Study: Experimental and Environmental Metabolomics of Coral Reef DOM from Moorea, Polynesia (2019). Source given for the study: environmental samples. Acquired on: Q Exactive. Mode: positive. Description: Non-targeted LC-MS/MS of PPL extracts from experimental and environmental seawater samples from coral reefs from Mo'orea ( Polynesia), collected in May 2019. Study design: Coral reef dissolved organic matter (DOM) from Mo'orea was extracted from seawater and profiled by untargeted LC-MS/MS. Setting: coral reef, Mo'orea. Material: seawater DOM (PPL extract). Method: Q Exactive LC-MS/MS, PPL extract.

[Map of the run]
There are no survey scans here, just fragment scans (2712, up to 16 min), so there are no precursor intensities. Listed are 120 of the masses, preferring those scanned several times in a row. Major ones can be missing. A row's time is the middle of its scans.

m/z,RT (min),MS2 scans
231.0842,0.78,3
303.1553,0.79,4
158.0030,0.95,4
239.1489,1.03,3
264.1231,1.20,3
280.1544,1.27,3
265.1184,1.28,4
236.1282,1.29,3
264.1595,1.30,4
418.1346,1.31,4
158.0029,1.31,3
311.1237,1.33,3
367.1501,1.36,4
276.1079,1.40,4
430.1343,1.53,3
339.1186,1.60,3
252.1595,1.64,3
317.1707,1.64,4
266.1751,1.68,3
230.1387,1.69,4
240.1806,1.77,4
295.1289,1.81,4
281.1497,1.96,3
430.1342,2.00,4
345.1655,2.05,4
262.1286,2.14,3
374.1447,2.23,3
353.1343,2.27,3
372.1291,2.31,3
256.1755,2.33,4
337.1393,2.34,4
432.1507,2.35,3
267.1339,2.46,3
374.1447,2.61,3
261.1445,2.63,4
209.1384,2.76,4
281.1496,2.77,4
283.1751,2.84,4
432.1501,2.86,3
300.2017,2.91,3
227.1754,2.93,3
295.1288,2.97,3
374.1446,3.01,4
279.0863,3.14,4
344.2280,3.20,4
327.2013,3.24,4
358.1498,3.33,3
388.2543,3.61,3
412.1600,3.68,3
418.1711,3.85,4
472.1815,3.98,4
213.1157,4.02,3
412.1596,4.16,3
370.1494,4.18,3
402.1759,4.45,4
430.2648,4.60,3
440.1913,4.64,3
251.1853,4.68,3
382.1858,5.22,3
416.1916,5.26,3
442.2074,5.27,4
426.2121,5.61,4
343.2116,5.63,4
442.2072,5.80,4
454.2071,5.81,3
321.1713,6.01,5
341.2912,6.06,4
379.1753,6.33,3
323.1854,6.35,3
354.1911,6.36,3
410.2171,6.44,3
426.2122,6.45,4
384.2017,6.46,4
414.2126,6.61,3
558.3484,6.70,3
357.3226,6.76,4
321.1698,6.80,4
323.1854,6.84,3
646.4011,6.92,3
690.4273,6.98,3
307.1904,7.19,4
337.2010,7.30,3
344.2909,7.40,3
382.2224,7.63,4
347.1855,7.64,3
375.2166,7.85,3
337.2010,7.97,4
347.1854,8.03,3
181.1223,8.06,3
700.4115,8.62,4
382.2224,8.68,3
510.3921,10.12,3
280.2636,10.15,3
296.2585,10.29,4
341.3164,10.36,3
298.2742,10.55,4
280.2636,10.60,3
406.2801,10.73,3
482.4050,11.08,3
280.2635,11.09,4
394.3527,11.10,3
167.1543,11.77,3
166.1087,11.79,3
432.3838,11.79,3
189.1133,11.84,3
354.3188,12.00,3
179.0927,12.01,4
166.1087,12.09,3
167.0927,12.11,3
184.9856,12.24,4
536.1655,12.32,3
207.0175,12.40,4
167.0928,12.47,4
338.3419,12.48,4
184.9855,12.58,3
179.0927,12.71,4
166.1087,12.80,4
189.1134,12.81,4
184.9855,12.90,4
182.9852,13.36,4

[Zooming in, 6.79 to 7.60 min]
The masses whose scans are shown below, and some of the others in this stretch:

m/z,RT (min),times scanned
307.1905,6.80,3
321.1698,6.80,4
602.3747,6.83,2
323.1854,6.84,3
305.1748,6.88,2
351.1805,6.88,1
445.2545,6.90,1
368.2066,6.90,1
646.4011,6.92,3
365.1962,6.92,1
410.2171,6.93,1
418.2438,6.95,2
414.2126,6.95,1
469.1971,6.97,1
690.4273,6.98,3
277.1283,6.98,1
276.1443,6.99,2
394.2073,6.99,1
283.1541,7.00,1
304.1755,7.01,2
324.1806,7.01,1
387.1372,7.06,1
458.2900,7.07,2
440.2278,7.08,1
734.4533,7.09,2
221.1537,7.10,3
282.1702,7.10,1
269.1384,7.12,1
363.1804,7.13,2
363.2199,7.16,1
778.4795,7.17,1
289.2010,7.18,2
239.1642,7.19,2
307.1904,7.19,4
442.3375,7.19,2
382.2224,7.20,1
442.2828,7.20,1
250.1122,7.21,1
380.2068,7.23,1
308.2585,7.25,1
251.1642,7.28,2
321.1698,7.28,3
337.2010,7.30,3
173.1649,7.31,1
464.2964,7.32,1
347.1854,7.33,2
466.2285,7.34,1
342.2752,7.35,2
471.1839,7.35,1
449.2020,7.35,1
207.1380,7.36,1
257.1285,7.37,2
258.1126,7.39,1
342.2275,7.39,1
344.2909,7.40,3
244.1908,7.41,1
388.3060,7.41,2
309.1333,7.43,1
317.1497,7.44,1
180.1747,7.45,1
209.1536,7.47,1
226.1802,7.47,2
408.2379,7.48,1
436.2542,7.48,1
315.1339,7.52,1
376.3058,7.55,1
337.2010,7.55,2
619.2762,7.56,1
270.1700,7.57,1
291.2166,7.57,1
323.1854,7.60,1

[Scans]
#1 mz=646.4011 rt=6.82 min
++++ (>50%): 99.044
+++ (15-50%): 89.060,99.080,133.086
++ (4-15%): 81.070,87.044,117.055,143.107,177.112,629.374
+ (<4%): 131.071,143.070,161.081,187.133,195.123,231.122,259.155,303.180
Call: Fragment formulas: 133.086 C6H13O3+, 99.080 C6H11O+, 99.044 C5H7O2+, 89.060 C4H9O2+, 87.044 C4H7O2+, 81.070 C6H9+. C29H60NO14+; most likely C29H56O14 as [M+NH4]+. No structure assigned. Likely class: Carboxylic acids and derivatives.
Structure candidates for C29H56O14 [M+NH4]+, most likely first: C#CCOCCOCCOCCOCCOCCOCCOCCOCCOCCOCCOCCOCCOCCO: 0.21; something else: 0.79

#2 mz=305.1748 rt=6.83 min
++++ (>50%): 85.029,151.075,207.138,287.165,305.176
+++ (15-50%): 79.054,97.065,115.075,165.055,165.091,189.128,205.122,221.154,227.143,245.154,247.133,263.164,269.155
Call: Assigned product ions: 207.138 C13H19O2+, 151.075 C9H11O2+, 85.029 C4H5O2+. The ion is C18H25O4+.

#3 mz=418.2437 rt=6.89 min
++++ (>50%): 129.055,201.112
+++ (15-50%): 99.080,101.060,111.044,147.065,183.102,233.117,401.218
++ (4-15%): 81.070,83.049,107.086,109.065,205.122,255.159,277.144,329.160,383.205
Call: Assigned product ions: 401.218 C20H33O8+, 201.112 C10H17O4+, 183.102 C10H15O3+, 147.065 C6H11O4+, 129.055 C6H9O3+, 111.044 C6H7O2+. The ion is C20H36NO8+.

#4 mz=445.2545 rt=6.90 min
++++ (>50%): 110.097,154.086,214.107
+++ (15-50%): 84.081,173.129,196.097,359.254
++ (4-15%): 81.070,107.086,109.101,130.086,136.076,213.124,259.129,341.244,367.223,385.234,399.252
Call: Fragments: 214.107 C10H16NO4+, 154.086 C8H12NO2+. C21H37N2O8+; most likely C21H36N2O8 as [M+H]+. No structure assigned.

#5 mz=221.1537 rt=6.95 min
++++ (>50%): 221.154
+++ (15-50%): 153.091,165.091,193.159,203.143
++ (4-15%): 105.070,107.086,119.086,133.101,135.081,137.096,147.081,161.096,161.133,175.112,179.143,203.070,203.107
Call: Fragments: 193.159 C13H21O+, 165.091 C10H13O2+. The ion is C14H21O2+.

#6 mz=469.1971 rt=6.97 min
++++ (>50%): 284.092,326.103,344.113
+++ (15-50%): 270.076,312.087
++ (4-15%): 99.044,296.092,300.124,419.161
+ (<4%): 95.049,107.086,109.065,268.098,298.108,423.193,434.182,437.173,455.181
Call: Assigned product ions: 344.113 C18H18NO6+, 326.103 C18H16NO5+. The ion is C25H29N2O7+.

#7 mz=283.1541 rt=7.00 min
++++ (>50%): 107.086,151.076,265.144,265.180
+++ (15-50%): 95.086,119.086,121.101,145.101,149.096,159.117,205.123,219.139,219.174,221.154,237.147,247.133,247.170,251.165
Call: Precursor loses H2O to 265.144, 2 H2O to 247.133, CH2O2 + H2O to 219.139, C6H10O5 to 121.101. Fragments: 265.144 C15H21O4+, 151.076 C9H11O2+. C15H23O5+; most likely C15H22O5 as [M+H]+. No structure assigned.
Structure candidates for C15H22O5 [M+H]+, most likely first: artemisinin, CC1CCC2C(C)C(=O)OC3OC4(C)CCC1C32OO4: 0.15; CC1CCC2C(C)C(=O)OC23C2OOC(C)(CCC13)O2: 0.05; CC1CCC2CC(=O)OC3(C)OC4(C)CCC1C23OO4: 0.05; CC1CCC2C(C)(C=O)OC3OC4(C)CCC1C32OO4: 0.04; CC1C2(O)CC34CC(=O)OC3(CC(O)C4C)C1(C)CO2: 0.03; something else: 0.68

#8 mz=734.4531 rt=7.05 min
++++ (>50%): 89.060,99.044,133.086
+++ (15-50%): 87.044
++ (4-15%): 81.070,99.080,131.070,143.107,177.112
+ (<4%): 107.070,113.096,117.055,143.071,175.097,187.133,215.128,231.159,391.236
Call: Assigned product ions: 99.044 C5H7O2+, 89.060 C4H9O2+. C33H68NO16+; most likely C33H64O16 as [M+NH4]+. No structure assigned.

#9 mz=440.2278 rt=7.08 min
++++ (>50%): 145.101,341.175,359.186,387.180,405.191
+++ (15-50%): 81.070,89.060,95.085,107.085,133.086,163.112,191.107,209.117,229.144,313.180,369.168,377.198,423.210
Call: Peaks explained: 405.191 C22H29O7+, 387.180 C22H27O6+, 359.186 C21H27O5+. C22H34NO8+; most likely C22H30O8 as [M+NH4]+. No structure assigned.

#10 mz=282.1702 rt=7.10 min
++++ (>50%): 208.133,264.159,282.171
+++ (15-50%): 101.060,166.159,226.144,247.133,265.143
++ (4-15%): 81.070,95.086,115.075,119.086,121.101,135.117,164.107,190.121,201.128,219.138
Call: Fragments: 265.143 C15H21O4+, 264.159 C15H22NO3+, 226.144 C12H20NO3+, 208.133 C12H18NO2+, 166.159 C11H20N+, 101.060 C5H9O2+. The ion is C15H24NO4+.

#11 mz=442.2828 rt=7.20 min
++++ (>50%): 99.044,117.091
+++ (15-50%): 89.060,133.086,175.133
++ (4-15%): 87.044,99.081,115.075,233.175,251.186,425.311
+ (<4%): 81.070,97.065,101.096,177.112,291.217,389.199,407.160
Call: By mass alone: 133.086 C6H13O3+, 117.091 C6H13O2+, 115.075 C6H11O2+, 99.044 C5H7O2+, 89.060 C4H9O2+. Tentative formulas, best first: C20H44NO7S+ 0.08.

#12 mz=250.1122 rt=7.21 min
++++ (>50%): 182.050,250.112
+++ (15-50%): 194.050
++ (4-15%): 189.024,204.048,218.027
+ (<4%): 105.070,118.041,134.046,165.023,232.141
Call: Precursor loses C4H8 to 194.050, C5H8 to 182.050. Tentatively N-(3-methylbut-2-enyl)-2-methylsulfanyl-7H-purin-6-amine, CSc1nc(NCC=C(C)C)c2[nH]cnc2n1 (C11H15N5S, [M+H]+).
Structure candidates for C11H15N5S [M+H]+, most likely first: N-(3-methylbut-2-enyl)-2-methylsulfanyl-7H-purin-6-amine, CSc1nc(NCC=C(C)C)c2[nH]cnc2n1: 0.60; something else: 0.40

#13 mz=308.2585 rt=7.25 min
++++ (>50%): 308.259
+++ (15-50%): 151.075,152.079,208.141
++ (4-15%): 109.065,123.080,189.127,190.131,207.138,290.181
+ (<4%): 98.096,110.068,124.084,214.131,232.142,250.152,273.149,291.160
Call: Tentative composition C19H34NO2+. A better scan would help confirm this.

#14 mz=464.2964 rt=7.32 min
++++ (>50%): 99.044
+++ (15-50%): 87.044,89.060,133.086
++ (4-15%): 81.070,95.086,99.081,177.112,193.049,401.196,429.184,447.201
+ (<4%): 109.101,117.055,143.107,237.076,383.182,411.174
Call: By mass alone: 133.086 C6H13O3+, 99.044 C5H7O2+, 89.060 C4H9O2+, 87.044 C4H7O2+, 81.070 C6H9+. Tentative formulas, best first: C21H42N3O8+ 0.28.

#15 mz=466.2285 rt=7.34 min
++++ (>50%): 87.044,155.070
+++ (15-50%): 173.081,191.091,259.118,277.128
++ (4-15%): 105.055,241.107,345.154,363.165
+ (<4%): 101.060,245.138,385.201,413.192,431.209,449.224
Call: [M+NH4]+ of C20H32O11, probably CC(O)CC(=O)OC(C)CC(=O)OC(C)CC(=O)OC(C)CC(=O)OC(C)CC(=O)O. Likely class: Carboxylic acids and derivatives.
Structure candidates for C20H32O11 [M+NH4]+, most likely first: CC(O)CC(=O)OC(C)CC(=O)OC(C)CC(=O)OC(C)CC(=O)OC(C)CC(=O)O: 0.74; something else: 0.26

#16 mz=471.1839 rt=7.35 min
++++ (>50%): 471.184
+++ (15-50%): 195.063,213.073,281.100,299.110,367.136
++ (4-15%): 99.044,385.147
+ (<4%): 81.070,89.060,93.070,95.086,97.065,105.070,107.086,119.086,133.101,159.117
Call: Appears at about the same time as scan 15, and the two masses fit one molecule, C20H32O11, as [M+NH4]+ there and [M+Na]+ here. Peaks explained: 385.147 C16H26NaO9+, 367.136 C16H24NaO8+, 299.110 C12H20NaO7+, 281.100 C12H18NaO6+, 213.073 C8H14NaO5+, 195.063 C8H12NaO4+. [M+Na]+ of C20H32O11, probably CC(O)CC(=O)OC(C)CC(=O)OC(C)CC(=O)OC(C)CC(=O)OC(C)CC(=O)O. Likely class: Carboxylic acids and derivatives.
Structure candidates for C20H32O11 [M+Na]+, most likely first: CC(O)CC(=O)OC(C)CC(=O)OC(C)CC(=O)OC(C)CC(=O)OC(C)CC(=O)O: 0.76; something else: 0.24

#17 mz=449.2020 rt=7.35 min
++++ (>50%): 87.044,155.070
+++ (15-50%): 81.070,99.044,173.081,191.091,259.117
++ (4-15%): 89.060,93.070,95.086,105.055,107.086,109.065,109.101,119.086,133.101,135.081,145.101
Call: Elutes with scan 15, and together they fit one molecule, C20H32O11, as [M+NH4]+ there and [M+H]+ here. Peaks explained: 173.081 C8H13O4+, 155.070 C8H11O3+, 87.044 C4H7O2+. [M+H]+ of C20H32O11; a weak lead is CC(O)CC(=O)OC(C)CC(=O)OC(C)CC(=O)OC(C)CC(=O)OC(C)CC(=O)O or something close to it. Likely class: Carboxylic acids and derivatives.
Structure candidates for C20H32O11 [M+H]+, most likely first: CC(O)CC(=O)OC(C)CC(=O)OC(C)CC(=O)OC(C)CC(=O)OC(C)CC(=O)O: 0.31; something else: 0.69

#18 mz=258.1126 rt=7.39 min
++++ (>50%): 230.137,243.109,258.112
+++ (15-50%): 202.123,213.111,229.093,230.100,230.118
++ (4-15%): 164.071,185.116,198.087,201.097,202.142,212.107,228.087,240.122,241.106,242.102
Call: Precursor loses CO to 230.118, CH2O2 to 212.107. Tentative composition C15H16NO3+. Another ion of the same compound would help confirm this. Some main peaks are unassigned, so the spectrum may be mixed.

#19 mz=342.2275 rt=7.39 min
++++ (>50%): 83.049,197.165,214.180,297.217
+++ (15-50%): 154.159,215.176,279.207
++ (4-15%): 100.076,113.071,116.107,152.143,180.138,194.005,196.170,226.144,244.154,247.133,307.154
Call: The ion is C18H32NO5+. A better scan would help confirm this.

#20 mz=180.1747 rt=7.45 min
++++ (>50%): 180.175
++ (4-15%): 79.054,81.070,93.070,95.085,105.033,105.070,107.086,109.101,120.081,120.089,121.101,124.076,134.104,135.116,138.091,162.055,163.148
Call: Precursor loses NH3 to 163.148, C2H7N to 135.116, C3H9N to 121.101. Peaks explained: 163.148 C12H19+, 121.101 C9H13+, 107.086 C8H11+, 95.085 C7H11+, 93.070 C7H9+, 81.070 C6H9+. The ion is C12H22N+. May be an in-source fragment.

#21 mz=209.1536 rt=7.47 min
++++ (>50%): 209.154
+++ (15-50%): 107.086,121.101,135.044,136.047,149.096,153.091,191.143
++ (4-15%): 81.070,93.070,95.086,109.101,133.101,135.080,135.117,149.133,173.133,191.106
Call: Precursor loses H2O to 191.143, 2 H2O to 173.133, C4H8 to 153.091, C2H4O2 to 149.133. Fragment formulas: 191.143 C13H19O+, 153.091 C9H13O2+, 149.096 C10H13O+, 121.101 C9H13+, 107.086 C8H11+, 93.070 C7H9+. The ion is C13H21O2+.

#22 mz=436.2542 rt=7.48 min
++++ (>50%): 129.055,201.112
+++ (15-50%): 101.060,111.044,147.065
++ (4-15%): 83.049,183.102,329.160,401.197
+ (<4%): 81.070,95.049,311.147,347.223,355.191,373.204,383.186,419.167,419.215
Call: Fragments: 201.112 C10H17O4+, 147.065 C6H11O4+, 129.055 C6H9O3+. Tentatively (AA-BD)2 linear, O=C(O)CCCCC(=O)OCCCCOC(=O)CCCCC(=O)OCCCCO (C20H34O9, [M+NH4]+). Likely class: Hydroxy acids and derivatives.
Structure candidates for C20H34O9 [M+NH4]+, most likely first: (AA-BD)2 linear, O=C(O)CCCCC(=O)OCCCCOC(=O)CCCCC(=O)OCCCCO: 0.61; something else: 0.39

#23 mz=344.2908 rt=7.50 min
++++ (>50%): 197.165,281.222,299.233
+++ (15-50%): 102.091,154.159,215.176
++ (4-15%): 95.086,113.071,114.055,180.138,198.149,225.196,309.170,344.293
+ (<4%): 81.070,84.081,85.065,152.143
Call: Fragments: 299.233 C16H31N2O3+, 281.222 C16H29N2O2+, 197.165 C11H21N2O+. Tentative composition C18H38N3O3+.

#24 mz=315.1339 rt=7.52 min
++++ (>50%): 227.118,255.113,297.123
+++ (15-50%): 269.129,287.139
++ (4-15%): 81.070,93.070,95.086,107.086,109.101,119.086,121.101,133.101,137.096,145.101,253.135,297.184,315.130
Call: Precursor loses H2O to 297.123, CO to 287.139, CH2O2 to 269.129, C2H4O2 to 255.113. Tentative composition C17H19N2O4+. This spectrum alone may not be enough to confirm it.

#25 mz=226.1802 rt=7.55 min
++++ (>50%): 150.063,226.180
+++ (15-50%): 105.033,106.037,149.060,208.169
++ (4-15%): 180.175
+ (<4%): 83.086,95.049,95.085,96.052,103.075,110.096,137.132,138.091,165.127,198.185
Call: Precursor loses H2O to 208.169, CH2O2 to 180.175. The ion is C13H24NO2+. A better scan would help confirm this. Some main peaks are unassigned, so the spectrum may be mixed.

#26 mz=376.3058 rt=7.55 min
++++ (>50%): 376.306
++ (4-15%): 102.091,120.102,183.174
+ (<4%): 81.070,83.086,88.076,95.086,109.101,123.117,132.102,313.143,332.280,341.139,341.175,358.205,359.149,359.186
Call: Peaks explained: 183.174 C12H23O+, 120.102 C5H14NO2+, 102.091 C5H12NO+. C20H42NO5+; most likely C20H42NO5 as [M]+. No structure assigned.

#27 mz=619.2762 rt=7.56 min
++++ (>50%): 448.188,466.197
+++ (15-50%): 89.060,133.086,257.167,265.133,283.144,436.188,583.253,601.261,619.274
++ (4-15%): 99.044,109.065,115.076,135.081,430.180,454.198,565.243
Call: C33H39N4O8+; most likely C33H38N4O8 as [M+H]+. No structure assigned.

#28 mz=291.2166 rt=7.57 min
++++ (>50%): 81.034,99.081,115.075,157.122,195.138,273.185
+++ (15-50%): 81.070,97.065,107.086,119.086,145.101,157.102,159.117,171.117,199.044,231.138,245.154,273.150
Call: Assigned ions: 195.138 C12H19O2+, 157.122 C9H17O2+, 115.075 C6H11O2+, 99.081 C6H11O+, 81.070 C6H9+, 81.034 C5H5O+. C15H31O5+; most likely C15H30O5 as [M+H]+. No structure assigned.

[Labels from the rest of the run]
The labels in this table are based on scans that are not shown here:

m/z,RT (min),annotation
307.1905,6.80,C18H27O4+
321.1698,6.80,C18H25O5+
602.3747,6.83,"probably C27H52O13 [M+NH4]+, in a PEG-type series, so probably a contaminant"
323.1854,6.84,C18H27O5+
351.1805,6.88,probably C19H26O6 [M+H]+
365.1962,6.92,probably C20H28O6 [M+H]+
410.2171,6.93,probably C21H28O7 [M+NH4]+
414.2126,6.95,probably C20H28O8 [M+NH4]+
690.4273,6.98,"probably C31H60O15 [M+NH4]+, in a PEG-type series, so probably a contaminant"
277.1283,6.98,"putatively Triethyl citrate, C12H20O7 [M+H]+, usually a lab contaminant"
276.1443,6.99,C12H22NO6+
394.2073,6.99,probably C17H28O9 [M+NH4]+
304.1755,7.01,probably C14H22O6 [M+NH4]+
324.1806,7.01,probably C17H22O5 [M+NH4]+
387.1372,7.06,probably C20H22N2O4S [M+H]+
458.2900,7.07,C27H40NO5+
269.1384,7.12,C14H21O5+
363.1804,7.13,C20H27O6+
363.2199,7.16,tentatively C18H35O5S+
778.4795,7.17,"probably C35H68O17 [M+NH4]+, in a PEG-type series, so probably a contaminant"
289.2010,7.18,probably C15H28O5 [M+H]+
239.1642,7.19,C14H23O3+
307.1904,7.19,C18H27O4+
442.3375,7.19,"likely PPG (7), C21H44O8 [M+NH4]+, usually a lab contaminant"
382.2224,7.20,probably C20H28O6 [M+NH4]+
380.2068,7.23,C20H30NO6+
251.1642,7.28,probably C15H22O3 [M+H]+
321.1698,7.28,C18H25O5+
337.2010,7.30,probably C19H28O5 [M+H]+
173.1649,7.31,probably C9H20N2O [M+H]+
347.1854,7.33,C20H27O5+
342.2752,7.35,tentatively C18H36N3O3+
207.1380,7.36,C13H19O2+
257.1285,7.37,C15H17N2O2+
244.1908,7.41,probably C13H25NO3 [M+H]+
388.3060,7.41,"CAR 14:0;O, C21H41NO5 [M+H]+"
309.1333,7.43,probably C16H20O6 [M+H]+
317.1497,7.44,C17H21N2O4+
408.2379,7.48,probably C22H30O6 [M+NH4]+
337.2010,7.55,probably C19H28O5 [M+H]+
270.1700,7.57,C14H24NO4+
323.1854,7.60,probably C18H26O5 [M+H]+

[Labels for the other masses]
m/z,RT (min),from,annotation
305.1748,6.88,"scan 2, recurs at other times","C18H25O4+ (perhaps background, or a peak's tail)"
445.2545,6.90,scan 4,probably C21H36N2O8 [M+H]+
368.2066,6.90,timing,probably [M+NH4]+ of the molecule that gives 351.1805 (C19H26O6)
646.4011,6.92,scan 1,"probably C29H56O14 [M+NH4]+, in a PEG-type series, so probably a contaminant"
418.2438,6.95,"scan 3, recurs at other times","C20H36NO8+ (perhaps background, or a peak's tail)"
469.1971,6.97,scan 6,C25H29N2O7+
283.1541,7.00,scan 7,probably C15H22O5 [M+H]+
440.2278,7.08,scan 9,probably C22H30O8 [M+NH4]+
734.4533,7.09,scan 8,"probably C33H64O16 [M+NH4]+, in a PEG-type series, so probably a contaminant"
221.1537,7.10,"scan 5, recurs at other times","C14H21O2+ (perhaps background, or a peak's tail)"
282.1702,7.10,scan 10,C15H24NO4+
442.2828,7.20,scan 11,not assigned
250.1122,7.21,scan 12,"tentatively N-(3-methylbut-2-enyl)-2-methylsulfanyl-7H-purin-6-amine, C11H15N5S [M+H]+"
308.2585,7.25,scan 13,tentatively C19H34NO2+
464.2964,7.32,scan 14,not assigned
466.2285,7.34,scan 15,"likely CC(O)CC(=O)OC(C)CC(=O)OC(C)CC(=O)OC(C)CC(=O)OC(C)CC(=O)O, C20H32O11 [M+NH4]+"
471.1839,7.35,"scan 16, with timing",probably [M+Na]+ of the molecule that gives 466.2285 (C20H32O11)
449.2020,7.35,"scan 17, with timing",probably [M+H]+ of the molecule that gives 466.2285 (C20H32O11)
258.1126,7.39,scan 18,tentatively C15H16NO3+ (the spectrum may be mixed)
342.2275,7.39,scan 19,probably C18H32NO5+
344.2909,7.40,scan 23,tentatively C18H38N3O3+
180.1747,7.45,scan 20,probably C12H22N+
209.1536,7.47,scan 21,C13H21O2+
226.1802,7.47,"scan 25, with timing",probably [M+H-H2O]+ of the molecule that gives 244.1908 (C13H25NO3)
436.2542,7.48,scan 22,"tentatively (AA-BD)2 linear, C20H34O9 [M+NH4]+, usually a lab contaminant"
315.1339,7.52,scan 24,tentatively C17H19N2O4+
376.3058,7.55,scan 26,probably C20H42NO5 [M]+
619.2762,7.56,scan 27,probably C33H38N4O8 [M+H]+
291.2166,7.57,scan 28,probably C15H30O5 [M+H]+

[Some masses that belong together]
- At 6.88 min, 2 masses probably come from one molecule, C19H26O6: 351.1805 [M+H]+ and 368.2066 [M+NH4]+.
- At 7.34 min, 3 masses probably come from one molecule, likely CC(O)CC(=O)OC(C)CC(=O)OC(C)CC(=O)OC(C)CC(=O)OC(C)CC(=O)O (C20H32O11): 466.2285 [M+NH4]+, 449.2020 [M+H]+ and 471.1839 [M+Na]+.
- At 7.41 min, 2 masses probably come from one molecule, C13H25NO3: 244.1908 [M+H]+ and 226.1802 [M+H-H2O]+.